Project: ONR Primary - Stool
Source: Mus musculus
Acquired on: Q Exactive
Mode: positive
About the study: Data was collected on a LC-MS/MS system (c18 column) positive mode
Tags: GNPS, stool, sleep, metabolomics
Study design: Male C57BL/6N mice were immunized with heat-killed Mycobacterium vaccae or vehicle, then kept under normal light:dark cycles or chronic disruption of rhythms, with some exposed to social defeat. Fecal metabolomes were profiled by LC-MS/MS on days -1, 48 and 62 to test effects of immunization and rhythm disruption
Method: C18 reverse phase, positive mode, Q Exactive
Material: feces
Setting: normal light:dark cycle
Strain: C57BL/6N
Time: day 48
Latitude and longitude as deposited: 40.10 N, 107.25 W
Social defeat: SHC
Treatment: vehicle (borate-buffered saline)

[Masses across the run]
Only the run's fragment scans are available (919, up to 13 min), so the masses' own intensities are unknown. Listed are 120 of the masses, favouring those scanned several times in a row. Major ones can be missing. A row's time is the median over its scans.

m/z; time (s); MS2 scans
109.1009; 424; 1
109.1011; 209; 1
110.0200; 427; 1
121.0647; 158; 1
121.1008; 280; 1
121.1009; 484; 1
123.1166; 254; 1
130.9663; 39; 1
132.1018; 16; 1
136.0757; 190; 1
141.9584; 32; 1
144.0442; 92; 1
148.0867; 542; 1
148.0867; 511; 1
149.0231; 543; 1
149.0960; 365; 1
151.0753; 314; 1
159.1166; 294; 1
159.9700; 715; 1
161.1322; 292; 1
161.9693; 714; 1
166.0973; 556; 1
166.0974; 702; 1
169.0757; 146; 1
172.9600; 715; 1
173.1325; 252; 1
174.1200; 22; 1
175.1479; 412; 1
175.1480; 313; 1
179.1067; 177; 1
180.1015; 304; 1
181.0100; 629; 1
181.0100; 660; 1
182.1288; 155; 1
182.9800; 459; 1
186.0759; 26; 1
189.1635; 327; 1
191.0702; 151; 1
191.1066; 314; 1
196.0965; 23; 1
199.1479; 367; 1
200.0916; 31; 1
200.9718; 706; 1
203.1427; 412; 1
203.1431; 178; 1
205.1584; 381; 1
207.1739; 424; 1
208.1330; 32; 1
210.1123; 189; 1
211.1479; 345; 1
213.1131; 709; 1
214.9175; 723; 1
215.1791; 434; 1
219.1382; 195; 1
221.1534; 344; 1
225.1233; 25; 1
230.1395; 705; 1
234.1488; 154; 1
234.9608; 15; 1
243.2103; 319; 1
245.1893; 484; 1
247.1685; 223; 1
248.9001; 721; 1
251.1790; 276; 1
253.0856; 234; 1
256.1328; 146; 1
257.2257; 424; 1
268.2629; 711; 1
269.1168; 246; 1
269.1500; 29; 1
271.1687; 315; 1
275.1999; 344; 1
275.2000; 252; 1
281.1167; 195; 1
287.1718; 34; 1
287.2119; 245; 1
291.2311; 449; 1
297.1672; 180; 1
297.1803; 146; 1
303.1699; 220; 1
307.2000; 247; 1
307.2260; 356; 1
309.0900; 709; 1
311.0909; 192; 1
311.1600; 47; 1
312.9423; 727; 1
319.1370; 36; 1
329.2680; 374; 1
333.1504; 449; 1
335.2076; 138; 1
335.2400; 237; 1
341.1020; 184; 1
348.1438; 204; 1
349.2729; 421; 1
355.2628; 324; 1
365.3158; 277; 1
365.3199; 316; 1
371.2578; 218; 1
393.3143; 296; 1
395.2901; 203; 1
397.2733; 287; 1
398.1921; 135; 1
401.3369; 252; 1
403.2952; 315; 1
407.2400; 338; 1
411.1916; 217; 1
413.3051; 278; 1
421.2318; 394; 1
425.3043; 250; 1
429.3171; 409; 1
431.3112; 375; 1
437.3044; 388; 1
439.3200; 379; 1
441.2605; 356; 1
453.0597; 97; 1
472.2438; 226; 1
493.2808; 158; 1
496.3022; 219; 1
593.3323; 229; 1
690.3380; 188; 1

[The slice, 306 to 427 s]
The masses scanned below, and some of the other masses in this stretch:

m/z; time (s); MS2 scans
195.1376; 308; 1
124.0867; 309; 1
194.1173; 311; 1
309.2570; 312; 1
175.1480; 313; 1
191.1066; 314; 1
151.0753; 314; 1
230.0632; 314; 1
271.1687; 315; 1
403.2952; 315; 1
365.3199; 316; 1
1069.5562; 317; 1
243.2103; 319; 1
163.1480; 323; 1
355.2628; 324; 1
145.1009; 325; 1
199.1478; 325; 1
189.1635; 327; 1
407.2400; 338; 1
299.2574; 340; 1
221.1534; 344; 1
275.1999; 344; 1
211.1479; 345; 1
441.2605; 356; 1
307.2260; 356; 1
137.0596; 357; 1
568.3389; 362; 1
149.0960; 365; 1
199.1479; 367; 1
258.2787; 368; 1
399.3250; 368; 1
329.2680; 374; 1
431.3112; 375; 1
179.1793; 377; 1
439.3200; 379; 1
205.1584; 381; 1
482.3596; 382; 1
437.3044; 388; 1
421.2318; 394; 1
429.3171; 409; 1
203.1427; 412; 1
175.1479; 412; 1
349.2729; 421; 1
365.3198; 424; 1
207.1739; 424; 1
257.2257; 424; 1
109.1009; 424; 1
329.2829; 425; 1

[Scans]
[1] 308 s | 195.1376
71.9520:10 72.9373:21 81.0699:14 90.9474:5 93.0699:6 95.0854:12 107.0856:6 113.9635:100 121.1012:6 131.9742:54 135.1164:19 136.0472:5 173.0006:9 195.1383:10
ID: Ion C12H19O2+, likely [M+H]+ of C12H18O2; structure open. Some main peaks are unassigned, so the spectrum may be mixed.

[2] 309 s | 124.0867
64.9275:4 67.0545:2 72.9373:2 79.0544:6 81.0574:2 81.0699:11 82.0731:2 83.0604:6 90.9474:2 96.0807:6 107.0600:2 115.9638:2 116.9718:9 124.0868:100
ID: Composition C6H10N3+; not identified further.

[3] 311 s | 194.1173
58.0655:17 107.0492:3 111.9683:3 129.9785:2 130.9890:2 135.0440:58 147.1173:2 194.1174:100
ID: [M]+ of C11H16NO2; best candidate, uncertain: (4-carboxyphenyl)methyl-trimethylazanium, C[N+](C)(C)Cc1ccc(C(=O)O)cc1. Estimated probability 0.58.
Ranked candidates for C11H16NO2 [M]+:
(4-carboxyphenyl)methyl-trimethylazanium, C[N+](C)(C)Cc1ccc(C(=O)O)cc1 58%
(3-carboxyphenyl)methyl-trimethylazanium, C[N+](C)(C)Cc1cccc(C(=O)O)c1 6%
not listed 36%

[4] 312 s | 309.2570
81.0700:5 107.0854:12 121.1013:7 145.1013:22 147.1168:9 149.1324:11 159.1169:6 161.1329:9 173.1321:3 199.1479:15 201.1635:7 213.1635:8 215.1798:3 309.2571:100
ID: Composition C23H33+; not identified further. This scan alone may not settle the call. Estimated probability 0.95.

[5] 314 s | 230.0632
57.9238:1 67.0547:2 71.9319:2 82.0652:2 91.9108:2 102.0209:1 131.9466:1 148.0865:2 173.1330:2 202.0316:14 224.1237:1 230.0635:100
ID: Composition C13H12NOS+; not identified further. This scan alone may not settle the call. Estimated probability 0.96.
Ranked candidates for C13H11NOS [M+H]+:
CCN1C(=O)c2cccc3c(S)ccc1c23 (in silico) 12%
not listed 88%

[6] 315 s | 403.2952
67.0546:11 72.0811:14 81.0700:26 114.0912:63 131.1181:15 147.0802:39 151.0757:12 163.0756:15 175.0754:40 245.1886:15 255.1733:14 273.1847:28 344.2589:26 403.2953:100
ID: Best ion formula, uncertain: C24H39N2O3+. Estimated probability 0.60.

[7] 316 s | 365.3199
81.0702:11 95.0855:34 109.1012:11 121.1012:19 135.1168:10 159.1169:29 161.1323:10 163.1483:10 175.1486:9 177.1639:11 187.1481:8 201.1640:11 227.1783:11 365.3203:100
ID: Best ion formula, uncertain: C27H41+. Estimated probability 0.88.

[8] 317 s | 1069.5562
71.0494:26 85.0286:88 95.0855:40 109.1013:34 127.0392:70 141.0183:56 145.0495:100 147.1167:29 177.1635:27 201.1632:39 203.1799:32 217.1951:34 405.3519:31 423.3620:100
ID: [M+H]+ of C54H84O21; probably Soyasaponin bg, CC1=C(O)C(=O)CC(OC2CC(C)(C)CC3C4=CCC5C6(C)CCC(OC7OC(C(=O)O)C(O)C(O)C7OC7OC(CO)C(O)C(O)C7OC7OC(C)C(O)C(O)C7O)C(C)(CO)C6CCC5(C)C4(C)CCC23C)O1 or a near isomer. Estimated probability 0.89.
Ranked candidates:
Soyasaponin bg, CC1=C(O)C(=O)CC(OC2CC(C)(C)CC3C4=CCC5C6(C)CCC(OC7OC(C(=O)O)C(O)C(O)C7OC7OC(CO)C(O)C(O)C7OC7OC(C)C(O)C(O)C7O)C(C)(CO)C6CCC5(C)C4(C)CCC23C)O1 as [M+H]+ 21%
Primulic acid, CC1OC(OC2C(OC3CCC4(C)C(CCC5(C)C4CC=C4C6CC(C)(C)CCC6(CO)C(O)CC45C)C3(C)C)OC(C(=O)O)C(OC3OC(COC4OC(CO)C(O)C(O)C4O)C(O)C(O)C3O)C2O)C(O)C(O)C1O as [M+H-2H2O]+ 3%
not listed 76%

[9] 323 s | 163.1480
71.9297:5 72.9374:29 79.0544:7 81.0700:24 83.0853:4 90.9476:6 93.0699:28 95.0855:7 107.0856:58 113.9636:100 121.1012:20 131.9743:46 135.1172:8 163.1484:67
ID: Composition C12H19+; not identified further. This scan alone may not settle the call.

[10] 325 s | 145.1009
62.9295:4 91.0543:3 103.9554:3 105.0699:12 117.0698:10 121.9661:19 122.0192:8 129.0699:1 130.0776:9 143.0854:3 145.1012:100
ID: Composition C11H13+; not identified further.

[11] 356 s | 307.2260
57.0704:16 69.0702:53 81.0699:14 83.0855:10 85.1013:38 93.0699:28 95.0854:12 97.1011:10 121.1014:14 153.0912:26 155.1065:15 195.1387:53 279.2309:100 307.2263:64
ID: Composition C19H31O3+; not identified further. Estimated probability 0.99.

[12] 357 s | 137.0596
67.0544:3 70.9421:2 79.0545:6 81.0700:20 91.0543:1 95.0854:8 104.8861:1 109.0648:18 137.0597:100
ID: Composition C8H9O2+; not identified further. Estimated probability 1.00.

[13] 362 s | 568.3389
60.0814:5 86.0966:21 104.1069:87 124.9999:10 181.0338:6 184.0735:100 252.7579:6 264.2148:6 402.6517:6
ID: [M+H]+ of LPC 22:6, C30H50NO7P (rule-based lipid annotation).

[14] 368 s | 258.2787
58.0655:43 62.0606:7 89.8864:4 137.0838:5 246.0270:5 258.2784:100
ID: Composition C16H36NO+; not identified further. Estimated probability 0.98.

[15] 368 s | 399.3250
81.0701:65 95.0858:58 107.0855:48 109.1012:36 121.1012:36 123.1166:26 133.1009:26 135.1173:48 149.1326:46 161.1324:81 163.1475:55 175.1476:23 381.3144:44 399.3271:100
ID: Level 3: related to the [M+H-H2O]+ ion of 24(S)-hydroxycholesterol, CC(C)C(O)CCC(C)C1CCC2C3CC=C4CC(O)CCC4(C)C3CCC12C, with +O -H2 (+13.9793 Da). 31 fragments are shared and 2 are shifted. That gives C27H43O2+. Probably CH2 oxidized to a carbonyl; the site is not known. The link is tentative.

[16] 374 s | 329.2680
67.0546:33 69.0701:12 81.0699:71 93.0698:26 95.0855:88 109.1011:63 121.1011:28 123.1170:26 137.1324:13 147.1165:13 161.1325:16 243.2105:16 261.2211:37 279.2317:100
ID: Ion C19H37O4+, likely [M+H]+ of C19H36O4; structure open. Estimated probability 0.86.

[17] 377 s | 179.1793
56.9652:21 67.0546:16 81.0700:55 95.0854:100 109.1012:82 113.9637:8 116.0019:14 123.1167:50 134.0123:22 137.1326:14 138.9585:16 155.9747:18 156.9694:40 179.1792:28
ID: Composition C13H23+; not identified further. Estimated probability 0.97.

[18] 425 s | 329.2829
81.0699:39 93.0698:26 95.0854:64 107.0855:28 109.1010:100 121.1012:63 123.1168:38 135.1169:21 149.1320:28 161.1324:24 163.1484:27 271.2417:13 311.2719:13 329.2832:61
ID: Composition C23H37O+; not identified further. Estimated probability 0.92.

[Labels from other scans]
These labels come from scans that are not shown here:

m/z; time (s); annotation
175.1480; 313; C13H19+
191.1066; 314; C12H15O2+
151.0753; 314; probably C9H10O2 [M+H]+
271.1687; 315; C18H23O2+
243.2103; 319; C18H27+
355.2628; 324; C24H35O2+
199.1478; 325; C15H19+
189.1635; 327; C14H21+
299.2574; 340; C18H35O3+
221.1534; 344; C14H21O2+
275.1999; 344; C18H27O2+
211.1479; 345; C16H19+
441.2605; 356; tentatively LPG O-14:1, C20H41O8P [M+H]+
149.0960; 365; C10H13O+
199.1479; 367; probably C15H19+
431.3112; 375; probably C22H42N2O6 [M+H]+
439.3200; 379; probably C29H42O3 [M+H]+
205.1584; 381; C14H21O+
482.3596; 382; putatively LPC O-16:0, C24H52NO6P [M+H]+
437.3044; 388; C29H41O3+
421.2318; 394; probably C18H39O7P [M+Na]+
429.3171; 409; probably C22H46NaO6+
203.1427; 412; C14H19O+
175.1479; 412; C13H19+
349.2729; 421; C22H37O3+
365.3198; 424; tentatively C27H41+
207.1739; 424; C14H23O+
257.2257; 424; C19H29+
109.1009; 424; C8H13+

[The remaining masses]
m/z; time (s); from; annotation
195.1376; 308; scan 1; probably C12H18O2 [M+H]+ (the spectrum may be mixed)
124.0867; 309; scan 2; probably C6H10N3+
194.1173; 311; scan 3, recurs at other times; tentatively (4-carboxyphenyl)methyl-trimethylazanium, C11H16NO2 [M]+, usually a lab contaminant (perhaps background, or a peak's tail)
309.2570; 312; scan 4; probably C23H33+
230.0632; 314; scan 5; probably C13H12NOS+
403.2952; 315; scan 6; tentatively C24H39N2O3+
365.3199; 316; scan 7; tentatively C27H41+
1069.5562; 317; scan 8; likely Soyasaponin bg or an isomer, C54H84O21 [M+H]+
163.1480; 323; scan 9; probably C12H19+
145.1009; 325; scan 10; probably C11H13+
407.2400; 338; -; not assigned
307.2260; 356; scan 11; C19H31O3+
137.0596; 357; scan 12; C8H9O2+
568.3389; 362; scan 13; LPC 22:6, C30H50NO7P [M+H]+
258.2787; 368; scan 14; C16H36NO+
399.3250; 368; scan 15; C27H43O2+
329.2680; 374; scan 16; probably C19H36O4 [M+H]+
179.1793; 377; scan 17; C13H23+
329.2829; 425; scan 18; C23H37O+